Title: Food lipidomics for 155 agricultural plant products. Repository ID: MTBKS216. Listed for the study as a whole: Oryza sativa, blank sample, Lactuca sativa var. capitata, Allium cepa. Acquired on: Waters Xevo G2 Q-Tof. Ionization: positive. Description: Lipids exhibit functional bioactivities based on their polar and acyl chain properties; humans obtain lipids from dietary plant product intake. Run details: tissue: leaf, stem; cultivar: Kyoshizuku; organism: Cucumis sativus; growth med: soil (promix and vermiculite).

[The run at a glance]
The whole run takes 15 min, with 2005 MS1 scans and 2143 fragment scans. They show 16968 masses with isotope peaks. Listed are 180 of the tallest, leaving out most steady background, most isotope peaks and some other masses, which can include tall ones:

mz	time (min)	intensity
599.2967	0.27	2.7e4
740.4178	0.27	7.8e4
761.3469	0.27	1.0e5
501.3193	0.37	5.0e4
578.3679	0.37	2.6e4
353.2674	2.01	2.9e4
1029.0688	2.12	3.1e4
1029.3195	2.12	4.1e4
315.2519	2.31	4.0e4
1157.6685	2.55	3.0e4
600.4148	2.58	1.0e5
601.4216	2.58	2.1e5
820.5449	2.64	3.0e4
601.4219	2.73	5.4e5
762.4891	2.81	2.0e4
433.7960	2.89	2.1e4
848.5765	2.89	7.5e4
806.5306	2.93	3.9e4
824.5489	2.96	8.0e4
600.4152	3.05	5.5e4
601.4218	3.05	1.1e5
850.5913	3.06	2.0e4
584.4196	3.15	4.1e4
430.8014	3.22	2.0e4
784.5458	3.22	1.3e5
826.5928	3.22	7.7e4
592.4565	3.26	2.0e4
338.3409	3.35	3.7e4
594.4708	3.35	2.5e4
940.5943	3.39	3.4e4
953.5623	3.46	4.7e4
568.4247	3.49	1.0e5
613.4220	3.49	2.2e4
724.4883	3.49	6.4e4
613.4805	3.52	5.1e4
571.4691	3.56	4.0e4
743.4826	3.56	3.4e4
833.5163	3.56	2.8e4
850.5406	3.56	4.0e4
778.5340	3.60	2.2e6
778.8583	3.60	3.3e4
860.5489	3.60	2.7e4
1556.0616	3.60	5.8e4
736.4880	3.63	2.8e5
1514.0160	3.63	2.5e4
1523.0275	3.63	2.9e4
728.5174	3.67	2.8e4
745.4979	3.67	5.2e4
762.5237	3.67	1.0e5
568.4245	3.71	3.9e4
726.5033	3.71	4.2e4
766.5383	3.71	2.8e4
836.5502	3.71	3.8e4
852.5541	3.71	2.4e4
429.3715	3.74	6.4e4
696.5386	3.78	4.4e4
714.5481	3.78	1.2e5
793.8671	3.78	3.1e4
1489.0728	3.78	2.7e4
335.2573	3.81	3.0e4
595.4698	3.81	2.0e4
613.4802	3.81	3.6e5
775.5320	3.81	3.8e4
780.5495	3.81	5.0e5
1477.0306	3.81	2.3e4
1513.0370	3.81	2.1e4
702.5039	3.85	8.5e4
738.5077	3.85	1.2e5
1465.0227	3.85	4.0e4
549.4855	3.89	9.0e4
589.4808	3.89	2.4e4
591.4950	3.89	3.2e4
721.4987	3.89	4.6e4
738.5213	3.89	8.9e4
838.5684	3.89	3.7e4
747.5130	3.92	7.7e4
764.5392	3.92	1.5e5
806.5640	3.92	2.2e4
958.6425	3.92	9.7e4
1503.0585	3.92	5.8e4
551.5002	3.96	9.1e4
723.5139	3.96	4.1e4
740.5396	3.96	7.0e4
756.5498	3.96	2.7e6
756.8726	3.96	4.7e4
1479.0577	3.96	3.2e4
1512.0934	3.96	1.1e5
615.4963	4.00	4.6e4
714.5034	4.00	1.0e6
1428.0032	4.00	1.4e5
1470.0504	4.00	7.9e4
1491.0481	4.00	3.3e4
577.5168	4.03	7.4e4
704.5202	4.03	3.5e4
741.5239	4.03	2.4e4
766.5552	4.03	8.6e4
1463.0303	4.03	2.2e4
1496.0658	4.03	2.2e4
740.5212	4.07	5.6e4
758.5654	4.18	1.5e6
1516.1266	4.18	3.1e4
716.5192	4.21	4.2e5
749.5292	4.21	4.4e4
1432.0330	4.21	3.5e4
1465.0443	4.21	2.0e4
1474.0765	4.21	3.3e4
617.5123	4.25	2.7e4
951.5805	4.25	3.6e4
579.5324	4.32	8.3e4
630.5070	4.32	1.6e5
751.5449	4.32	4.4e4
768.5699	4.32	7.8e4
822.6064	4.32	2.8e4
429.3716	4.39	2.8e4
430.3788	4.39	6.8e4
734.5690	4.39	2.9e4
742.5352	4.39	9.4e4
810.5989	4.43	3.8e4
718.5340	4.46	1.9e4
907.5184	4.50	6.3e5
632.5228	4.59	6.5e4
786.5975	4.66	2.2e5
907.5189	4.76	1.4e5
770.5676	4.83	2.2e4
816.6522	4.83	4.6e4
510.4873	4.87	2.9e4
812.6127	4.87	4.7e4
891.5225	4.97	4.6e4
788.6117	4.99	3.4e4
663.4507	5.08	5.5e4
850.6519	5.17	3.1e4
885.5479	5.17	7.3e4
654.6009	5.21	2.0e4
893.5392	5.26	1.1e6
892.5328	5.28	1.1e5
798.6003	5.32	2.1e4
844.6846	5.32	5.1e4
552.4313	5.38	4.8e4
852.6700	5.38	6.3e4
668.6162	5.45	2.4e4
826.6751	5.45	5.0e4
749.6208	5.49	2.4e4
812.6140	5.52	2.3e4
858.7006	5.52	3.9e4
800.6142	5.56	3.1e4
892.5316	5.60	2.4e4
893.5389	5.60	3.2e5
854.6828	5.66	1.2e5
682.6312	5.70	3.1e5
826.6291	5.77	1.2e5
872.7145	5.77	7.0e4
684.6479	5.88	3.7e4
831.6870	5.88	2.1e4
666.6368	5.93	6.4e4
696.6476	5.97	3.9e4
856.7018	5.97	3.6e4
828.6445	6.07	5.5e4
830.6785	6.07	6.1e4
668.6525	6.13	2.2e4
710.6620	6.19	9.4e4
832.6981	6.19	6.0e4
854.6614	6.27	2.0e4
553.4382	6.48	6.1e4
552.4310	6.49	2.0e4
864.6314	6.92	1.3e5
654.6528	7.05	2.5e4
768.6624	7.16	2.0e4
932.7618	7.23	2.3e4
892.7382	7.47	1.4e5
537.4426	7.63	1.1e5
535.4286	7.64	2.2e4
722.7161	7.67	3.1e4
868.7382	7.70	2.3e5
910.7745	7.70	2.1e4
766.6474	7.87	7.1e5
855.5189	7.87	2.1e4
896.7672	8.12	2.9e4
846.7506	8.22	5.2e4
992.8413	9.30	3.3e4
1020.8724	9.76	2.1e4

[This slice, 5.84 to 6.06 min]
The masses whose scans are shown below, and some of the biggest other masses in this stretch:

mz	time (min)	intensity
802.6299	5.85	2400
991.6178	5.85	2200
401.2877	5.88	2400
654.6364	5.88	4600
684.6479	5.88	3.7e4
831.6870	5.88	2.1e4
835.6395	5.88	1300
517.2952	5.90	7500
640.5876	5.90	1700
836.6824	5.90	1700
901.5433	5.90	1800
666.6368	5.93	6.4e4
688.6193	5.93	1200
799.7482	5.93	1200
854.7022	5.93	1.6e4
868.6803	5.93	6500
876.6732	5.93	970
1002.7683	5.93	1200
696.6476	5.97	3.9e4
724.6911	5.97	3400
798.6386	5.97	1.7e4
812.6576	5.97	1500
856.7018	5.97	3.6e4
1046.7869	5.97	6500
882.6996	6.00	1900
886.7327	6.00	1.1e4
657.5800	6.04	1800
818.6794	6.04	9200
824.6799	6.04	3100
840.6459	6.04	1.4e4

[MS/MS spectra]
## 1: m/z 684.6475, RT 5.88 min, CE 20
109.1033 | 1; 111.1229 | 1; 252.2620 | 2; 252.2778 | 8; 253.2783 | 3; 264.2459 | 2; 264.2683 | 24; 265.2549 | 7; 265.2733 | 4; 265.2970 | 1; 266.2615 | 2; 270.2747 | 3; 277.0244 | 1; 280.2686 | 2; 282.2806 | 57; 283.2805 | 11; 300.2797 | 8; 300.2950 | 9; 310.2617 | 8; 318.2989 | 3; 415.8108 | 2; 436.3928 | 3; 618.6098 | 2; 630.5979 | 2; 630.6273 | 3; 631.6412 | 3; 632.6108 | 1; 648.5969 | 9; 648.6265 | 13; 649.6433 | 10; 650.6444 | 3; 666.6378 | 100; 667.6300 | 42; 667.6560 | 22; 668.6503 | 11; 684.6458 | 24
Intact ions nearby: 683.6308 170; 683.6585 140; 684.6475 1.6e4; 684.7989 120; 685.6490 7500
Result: Ion C42H86NO5+, likely [M+H]+ of C42H85NO5; structure open. Estimated probability 0.87.
Peak formulas, by exact mass: 264.2683 = C18H34N+ | 265.2549 = C18H33O+ | 282.2806 = C18H36NO+ | 648.6265 = C42H82NO3+ (loss of 2 H2O) | 666.6378 = C42H84NO4+ (loss of H2O) | 667.6300 = C42H83O5+ (loss of NH3) | 684.6458 = C42H86NO5+ (precursor)

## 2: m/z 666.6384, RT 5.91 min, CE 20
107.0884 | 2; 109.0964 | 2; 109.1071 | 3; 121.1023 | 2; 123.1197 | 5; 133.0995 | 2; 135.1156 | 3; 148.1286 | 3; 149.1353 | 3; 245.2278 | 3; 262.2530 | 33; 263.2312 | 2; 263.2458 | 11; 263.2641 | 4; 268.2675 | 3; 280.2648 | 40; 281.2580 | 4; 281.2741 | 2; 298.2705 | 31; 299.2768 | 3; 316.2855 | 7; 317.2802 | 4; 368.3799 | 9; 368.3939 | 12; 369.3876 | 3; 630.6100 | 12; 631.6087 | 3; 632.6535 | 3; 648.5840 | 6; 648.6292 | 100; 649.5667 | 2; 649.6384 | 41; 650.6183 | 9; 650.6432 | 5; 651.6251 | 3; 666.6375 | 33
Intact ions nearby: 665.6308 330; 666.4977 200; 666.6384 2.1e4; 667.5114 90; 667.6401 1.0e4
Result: Tentatively the lipid Cer 42:1;O3 (C42H83NO4, [M+H]+). Estimated probability 0.52.
Peak formulas, by exact mass: 262.2530 = C18H32N+ | 280.2648 = C18H34NO+ | 316.2855 = C18H38NO3+ | 648.6292 = C42H82NO3+ (loss of H2O) | 666.6375 = C42H84NO4+ (precursor)

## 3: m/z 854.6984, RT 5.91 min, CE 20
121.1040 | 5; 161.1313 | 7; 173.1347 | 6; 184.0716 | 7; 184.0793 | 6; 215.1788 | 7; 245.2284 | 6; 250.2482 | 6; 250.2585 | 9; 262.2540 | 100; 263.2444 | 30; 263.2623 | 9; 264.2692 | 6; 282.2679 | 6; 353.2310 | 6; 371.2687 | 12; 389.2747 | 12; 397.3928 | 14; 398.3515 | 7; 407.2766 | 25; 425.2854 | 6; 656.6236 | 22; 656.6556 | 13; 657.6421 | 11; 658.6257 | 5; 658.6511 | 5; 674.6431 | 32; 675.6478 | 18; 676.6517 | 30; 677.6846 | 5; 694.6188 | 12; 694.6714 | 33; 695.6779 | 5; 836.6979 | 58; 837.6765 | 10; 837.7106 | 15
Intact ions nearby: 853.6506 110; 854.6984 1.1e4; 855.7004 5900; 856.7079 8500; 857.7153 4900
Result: Tentatively the lipid HexCer 44:2;O3 (C50H95NO9, [M+H]+). Estimated probability 0.58.
Peak formulas, by exact mass: 161.1313 = C12H17+ | 215.1788 = C16H23+ | 245.2284 = C18H29+ | 262.2540 = C18H32N+ | 264.2692 = C18H34N+ | 353.2310 = C20H33O5+ | 656.6236 = C40H82NO5+ (loss of C10H14O4) | 656.6556 = C41H86NO4+ (loss of C9H10O5) | 657.6421 = C41H85O5+ (loss of C9H11NO4) | 658.6511 = C44H84NO2+ (loss of C6H12O7) | 674.6431 = C44H84NO3+ (loss of C6H12O6) | 675.6478 = C48H83O+ | 677.6846 = C45H89O3+ (loss of C5H7NO6) | 694.6714 = C44H88NO4+ (loss of C6H8O5) | 836.6979 = C50H94NO8+ (loss of H2O) | 837.6765 = C50H93O9+ (loss of NH3)

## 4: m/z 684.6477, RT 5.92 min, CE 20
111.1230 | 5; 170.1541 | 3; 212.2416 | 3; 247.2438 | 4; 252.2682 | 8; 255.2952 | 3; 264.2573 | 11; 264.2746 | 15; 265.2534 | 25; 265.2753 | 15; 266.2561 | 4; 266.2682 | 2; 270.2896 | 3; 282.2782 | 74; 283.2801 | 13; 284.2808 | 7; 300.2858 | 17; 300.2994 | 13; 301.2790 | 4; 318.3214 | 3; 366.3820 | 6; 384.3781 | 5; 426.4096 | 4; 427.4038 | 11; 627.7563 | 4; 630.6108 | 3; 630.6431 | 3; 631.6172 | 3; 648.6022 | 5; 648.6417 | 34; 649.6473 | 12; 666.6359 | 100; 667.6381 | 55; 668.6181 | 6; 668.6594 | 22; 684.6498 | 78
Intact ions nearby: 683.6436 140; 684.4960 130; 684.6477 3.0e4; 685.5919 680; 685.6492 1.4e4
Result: Likely the lipid Cer 42:0;O4 (C42H85NO5, [M+H]+). Estimated probability 0.75.
Peak formulas, by exact mass: 252.2682 = C17H34N+ | 265.2534 = C18H33O+ | 282.2782 = C18H36NO+ | 666.6359 = C42H84NO4+ (loss of H2O) | 668.6181 = C41H82NO5+ (loss of CH4) | 684.6498 = C42H86NO5+ (precursor)

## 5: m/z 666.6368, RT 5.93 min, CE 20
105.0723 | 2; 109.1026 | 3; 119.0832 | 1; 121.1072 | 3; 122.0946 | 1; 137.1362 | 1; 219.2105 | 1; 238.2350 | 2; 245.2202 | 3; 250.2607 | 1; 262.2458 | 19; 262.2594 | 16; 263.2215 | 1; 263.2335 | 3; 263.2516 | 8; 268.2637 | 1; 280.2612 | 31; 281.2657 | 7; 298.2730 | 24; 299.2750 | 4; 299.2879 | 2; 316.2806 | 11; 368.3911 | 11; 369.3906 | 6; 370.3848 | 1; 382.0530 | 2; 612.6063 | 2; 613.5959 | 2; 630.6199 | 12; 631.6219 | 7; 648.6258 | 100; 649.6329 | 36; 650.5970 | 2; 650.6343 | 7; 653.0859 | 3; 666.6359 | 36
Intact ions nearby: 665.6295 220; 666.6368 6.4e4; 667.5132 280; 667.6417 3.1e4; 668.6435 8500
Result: Tentatively the lipid Cer 42:1;O3 (C42H83NO4, [M+H]+). Estimated probability 0.53.
Peak formulas, by exact mass: 280.2612 = C18H34NO+ | 298.2730 = C18H36NO2+ | 368.3911 = C24H50NO+ | 630.6199 = C42H80NO2+ (loss of 2 H2O) | 648.6258 = C42H82NO3+ (loss of H2O) | 666.6359 = C42H84NO4+ (precursor)

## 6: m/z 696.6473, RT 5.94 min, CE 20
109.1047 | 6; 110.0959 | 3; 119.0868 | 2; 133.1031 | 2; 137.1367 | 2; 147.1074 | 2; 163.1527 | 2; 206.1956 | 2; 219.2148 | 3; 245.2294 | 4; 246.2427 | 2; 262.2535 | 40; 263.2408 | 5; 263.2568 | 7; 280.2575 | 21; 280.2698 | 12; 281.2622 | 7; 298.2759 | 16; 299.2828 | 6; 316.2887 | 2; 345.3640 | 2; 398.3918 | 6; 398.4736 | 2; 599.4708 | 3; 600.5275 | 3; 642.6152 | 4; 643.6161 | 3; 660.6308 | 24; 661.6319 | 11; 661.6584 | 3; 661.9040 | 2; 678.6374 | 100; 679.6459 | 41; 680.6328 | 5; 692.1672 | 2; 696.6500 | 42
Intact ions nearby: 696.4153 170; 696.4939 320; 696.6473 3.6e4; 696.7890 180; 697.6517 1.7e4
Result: Ion C43H86NO5+, likely [M+H]+ of C43H85NO5; structure open. Estimated probability 0.96.
Peak formulas, by exact mass: 262.2535 = C18H32N+ | 298.2759 = C18H36NO2+ | 642.6152 = C43H80NO2+ (loss of 3 H2O) | 660.6308 = C43H82NO3+ (loss of 2 H2O) | 678.6374 = C43H84NO4+ (loss of H2O) | 696.6500 = C43H86NO5+ (precursor)

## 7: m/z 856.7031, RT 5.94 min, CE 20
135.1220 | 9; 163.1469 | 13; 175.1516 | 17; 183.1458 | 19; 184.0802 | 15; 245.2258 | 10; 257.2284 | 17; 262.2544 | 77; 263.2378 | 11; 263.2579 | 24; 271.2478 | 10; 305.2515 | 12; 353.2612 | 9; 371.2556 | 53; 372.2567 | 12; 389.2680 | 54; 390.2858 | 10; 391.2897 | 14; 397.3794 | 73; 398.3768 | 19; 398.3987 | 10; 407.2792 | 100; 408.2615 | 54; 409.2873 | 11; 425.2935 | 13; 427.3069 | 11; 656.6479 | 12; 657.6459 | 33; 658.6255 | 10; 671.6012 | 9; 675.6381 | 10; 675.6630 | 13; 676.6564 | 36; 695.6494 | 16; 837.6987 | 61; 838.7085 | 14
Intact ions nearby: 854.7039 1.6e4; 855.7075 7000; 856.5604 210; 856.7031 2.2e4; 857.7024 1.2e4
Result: Ion formula probably C53H94NO7+. Estimated probability 0.58.
Peak formulas, by exact mass: 163.1469 = C12H19+ | 184.0802 = C5H14NO6+ | 245.2258 = C18H29+ | 257.2284 = C19H29+ | 262.2544 = C18H32N+ | 263.2378 = C18H31O+ | 371.2556 = C24H35O3+ | 389.2680 = C24H37O4+ | 390.2858 = C20H40NO6+ | 397.3794 = C29H49+ | 398.3768 = C28H48N+ | 398.3987 = C25H52NO2+ | 407.2792 = C24H39O5+ | 409.2873 = C31H37+ | 427.3069 = C24H43O6+ | 657.6459 = C41H85O5+ (loss of C12H9NO2) | 658.6255 = C47H80N+ (loss of C6H14O7) | 671.6012 = C44H79O4+ (loss of C9H15NO3) | 675.6381 = C48H83O+ (loss of C5H11NO6) | 675.6630 = C45H87O3+ (loss of C8H7NO4) | 676.6564 = C44H86NO3+ (loss of C9H8O4)

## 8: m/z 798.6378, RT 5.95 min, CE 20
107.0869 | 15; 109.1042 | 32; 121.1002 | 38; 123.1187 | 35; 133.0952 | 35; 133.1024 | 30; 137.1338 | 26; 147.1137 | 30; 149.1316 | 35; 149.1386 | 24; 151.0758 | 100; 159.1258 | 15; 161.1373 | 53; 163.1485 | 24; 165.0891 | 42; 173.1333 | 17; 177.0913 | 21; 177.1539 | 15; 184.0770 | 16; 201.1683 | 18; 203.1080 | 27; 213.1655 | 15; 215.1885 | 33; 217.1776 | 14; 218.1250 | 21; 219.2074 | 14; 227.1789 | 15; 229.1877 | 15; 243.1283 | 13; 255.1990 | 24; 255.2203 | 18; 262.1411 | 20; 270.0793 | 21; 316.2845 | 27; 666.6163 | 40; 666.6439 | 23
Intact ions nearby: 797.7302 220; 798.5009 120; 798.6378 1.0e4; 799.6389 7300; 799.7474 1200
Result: Fragments with one fitting formula: 149.1386 C5H17N4O+, 137.1338 C10H17+, 107.0869 C8H11+. No formula scored well. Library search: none.

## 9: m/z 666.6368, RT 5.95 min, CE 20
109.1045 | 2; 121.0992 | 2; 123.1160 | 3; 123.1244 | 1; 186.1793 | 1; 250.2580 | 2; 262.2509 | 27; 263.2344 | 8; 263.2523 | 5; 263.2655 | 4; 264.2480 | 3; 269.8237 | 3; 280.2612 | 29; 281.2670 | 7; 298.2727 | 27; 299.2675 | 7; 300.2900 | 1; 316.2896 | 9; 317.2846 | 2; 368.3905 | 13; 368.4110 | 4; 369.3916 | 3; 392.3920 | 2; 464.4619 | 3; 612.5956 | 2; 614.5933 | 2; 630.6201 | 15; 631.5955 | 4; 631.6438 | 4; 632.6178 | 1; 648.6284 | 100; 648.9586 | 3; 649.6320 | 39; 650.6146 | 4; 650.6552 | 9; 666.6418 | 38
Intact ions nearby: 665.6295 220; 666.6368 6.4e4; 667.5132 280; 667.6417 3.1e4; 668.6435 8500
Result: The ion is C42H84NO4+. Estimated probability 1.00.
Peak formulas, by exact mass: 262.2509 = C18H32N+ | 263.2344 = C18H31O+ | 280.2612 = C18H34NO+ | 298.2727 = C18H36NO2+ | 368.3905 = C24H50NO+ | 630.6201 = C42H80NO2+ (loss of 2 H2O) | 648.6284 = C42H82NO3+ (loss of H2O) | 666.6418 = C42H84NO4+ (precursor)

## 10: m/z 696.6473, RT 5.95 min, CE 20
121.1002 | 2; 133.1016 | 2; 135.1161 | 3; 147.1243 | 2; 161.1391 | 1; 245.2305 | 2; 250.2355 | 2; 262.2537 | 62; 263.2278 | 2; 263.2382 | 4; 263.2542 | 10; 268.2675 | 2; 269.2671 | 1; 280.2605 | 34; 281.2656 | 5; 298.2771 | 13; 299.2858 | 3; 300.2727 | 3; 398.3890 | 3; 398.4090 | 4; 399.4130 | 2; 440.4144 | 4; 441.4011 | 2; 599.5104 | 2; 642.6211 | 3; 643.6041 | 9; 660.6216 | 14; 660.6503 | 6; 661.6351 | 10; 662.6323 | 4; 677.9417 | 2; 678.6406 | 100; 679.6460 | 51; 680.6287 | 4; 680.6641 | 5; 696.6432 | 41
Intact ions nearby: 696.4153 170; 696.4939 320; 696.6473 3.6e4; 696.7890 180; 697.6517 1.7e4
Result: Ion C43H86NO5+, likely [M+H]+ of C43H85NO5; structure open. Estimated probability 0.74.
Peak formulas, by exact mass: 262.2537 = C18H32N+ | 263.2382 = C18H31O+ | 280.2605 = C18H34NO+ | 298.2771 = C18H36NO2+ | 440.4144 = C27H54NO3+ | 643.6041 = C43H79O3+ (loss of 2 H2O + NH3) | 660.6216 = C43H82NO3+ (loss of 2 H2O) | 678.6406 = C43H84NO4+ (loss of H2O) | 696.6432 = C43H86NO5+ (precursor)

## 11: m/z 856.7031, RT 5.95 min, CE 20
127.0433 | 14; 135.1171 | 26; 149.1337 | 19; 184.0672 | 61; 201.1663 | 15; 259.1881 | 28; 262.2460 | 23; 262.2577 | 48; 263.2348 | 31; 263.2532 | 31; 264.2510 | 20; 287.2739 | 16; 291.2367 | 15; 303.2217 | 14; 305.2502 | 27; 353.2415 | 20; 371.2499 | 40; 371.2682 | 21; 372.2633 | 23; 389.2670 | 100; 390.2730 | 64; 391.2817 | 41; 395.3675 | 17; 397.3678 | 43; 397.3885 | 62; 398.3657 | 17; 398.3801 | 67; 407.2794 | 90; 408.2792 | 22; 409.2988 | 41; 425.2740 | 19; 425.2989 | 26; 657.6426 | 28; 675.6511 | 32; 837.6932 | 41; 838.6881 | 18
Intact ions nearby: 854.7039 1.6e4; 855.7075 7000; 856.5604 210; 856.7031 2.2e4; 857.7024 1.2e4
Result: Ion formula probably C53H94NO7+. Estimated probability 0.58.
Peak formulas, by exact mass: 135.1171 = C10H15+ | 149.1337 = C11H17+ | 259.1881 = C14H27O4+ | 263.2348 = C18H31O+ | 287.2739 = C21H35+ | 305.2502 = C20H33O2+ | 389.2670 = C24H37O4+ | 391.2817 = C24H39O4+ | 395.3675 = C29H47+ | 397.3678 = C25H49O3+ | 398.3657 = C24H48NO3+ | 398.3801 = C28H48N+ | 407.2794 = C24H39O5+ | 657.6426 = C41H85O5+ (loss of C12H9NO2) | 838.6881 = C53H92NO6+ (loss of H2O)

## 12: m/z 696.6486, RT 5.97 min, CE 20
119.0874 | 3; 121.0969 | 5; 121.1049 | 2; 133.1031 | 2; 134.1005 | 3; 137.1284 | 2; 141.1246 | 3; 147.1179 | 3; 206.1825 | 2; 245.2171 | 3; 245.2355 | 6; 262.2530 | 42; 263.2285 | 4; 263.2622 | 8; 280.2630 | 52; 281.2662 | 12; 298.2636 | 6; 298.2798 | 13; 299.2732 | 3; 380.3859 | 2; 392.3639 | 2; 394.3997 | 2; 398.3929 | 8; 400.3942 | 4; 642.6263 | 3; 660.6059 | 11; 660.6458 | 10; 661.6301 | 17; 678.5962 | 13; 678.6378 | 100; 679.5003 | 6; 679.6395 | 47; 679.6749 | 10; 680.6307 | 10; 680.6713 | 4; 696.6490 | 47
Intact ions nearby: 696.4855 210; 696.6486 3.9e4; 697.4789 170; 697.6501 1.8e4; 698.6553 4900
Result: Ion C43H86NO5+, likely [M+H]+ of C43H85NO5; structure open. Estimated probability 0.94.
Peak formulas, by exact mass: 262.2530 = C18H32N+ | 280.2630 = C18H34NO+ | 678.6378 = C43H84NO4+ (loss of H2O) | 696.6490 = C43H86NO5+ (precursor)

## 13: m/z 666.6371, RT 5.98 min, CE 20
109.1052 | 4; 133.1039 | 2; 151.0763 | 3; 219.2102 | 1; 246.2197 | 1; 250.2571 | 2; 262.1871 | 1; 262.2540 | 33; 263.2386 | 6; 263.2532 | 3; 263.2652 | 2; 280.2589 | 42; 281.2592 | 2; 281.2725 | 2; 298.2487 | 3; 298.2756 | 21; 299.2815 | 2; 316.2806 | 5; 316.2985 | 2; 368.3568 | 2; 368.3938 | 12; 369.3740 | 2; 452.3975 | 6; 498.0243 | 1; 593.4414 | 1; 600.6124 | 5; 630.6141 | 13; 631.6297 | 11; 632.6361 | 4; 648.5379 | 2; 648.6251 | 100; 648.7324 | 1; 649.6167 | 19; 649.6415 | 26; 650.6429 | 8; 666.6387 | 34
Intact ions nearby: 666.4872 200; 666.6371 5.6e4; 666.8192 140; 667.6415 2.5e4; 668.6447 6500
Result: Tentatively the lipid Cer 42:1;O3 (C42H83NO4, [M+H]+). Estimated probability 0.51.
Peak formulas, by exact mass: 262.2540 = C18H32N+ | 263.2386 = C18H31O+ | 298.2756 = C18H36NO2+ | 600.6124 = C41H78NO+ | 630.6141 = C42H80NO2+ (loss of 2 H2O) | 648.6251 = C42H82NO3+ (loss of H2O) | 649.6167 = C42H81O4+ (loss of NH3) | 666.6387 = C42H84NO4+ (precursor)

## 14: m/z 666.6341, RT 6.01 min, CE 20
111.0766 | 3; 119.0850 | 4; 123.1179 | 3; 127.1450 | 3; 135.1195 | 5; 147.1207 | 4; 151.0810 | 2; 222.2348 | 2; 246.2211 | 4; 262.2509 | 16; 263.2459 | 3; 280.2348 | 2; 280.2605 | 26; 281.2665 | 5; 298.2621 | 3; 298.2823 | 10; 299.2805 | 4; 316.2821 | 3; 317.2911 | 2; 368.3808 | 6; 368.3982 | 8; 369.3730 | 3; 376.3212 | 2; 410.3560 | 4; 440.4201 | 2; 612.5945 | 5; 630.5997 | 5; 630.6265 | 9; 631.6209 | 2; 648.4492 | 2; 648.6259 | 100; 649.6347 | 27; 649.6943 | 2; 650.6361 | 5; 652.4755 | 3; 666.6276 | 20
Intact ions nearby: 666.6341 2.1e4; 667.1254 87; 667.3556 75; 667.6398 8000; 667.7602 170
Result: Tentatively the lipid Cer 42:1;O3 (C42H83NO4, [M+H]+). Estimated probability 0.50.
Peak formulas, by exact mass: 262.2509 = C18H32N+ | 280.2605 = C18H34NO+ | 612.5945 = C38H78NO4+ (loss of C4H6) | 648.6259 = C42H82NO3+ (loss of H2O)

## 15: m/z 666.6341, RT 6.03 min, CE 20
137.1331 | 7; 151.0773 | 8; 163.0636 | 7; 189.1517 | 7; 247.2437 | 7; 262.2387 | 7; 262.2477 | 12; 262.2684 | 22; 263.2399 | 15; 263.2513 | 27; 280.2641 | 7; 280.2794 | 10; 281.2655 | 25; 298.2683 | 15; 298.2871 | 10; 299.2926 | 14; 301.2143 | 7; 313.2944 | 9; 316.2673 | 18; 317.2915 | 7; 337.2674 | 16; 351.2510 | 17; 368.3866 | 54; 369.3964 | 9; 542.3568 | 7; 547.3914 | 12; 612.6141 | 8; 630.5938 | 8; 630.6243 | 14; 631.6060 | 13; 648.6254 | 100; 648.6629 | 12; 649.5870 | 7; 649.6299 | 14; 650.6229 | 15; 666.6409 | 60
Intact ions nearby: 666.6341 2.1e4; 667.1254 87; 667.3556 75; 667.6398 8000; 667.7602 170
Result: Ion formula probably C42H84NO4+. Estimated probability 0.59. Likely class: Sphingolipids.
Peak formulas, by exact mass: 137.1331 = C10H17+ | 247.2437 = C18H31+ | 262.2387 = C14H32NO3+ | 263.2399 = C18H31O+ | 280.2641 = C18H34NO+ | 299.2926 = C19H39O2+ | 368.3866 = C24H50NO+ | 612.6141 = C42H78NO+ (loss of 3 H2O) | 630.6243 = C42H80NO2+ (loss of 2 H2O) | 631.6060 = C42H79O3+ (loss of H2O + NH3) | 648.6254 = C42H82NO3+ (loss of H2O) | 666.6409 = C42H84NO4+ (precursor)

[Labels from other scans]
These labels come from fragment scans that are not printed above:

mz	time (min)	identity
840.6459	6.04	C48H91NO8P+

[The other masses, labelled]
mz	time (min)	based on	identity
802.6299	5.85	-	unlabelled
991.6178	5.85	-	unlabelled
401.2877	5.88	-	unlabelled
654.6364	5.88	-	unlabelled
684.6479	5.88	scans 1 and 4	likely Cer 42:0;O4, C42H85NO5 [M+H]+
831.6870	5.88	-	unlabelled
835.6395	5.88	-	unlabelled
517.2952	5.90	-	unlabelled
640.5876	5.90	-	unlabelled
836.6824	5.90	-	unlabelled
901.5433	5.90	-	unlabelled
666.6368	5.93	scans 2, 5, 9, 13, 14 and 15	tentatively Cer 42:1;O3, C42H83NO4 [M+H]+
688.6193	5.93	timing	probably [M+Na]+ of the molecule that gives 666.6368 (tentatively Cer 42:1;O3)
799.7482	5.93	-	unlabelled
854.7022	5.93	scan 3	tentatively HexCer 44:2;O3, C50H95NO9 [M+H]+
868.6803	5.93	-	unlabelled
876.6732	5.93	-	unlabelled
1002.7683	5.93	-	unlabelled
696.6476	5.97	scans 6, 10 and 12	probably C43H85NO5 [M+H]+
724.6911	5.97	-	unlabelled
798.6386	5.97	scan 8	unlabelled
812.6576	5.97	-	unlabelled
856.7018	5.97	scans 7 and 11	tentatively C53H94NO7+
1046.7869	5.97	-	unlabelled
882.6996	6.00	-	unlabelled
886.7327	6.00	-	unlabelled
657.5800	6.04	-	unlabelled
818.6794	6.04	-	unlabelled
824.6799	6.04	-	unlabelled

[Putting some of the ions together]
- At 5.93 min, 2 masses probably come from one molecule, tentatively Cer 42:1;O3 (C42H83NO4): 666.6368 [M+H]+ and 688.6193 [M+Na]+.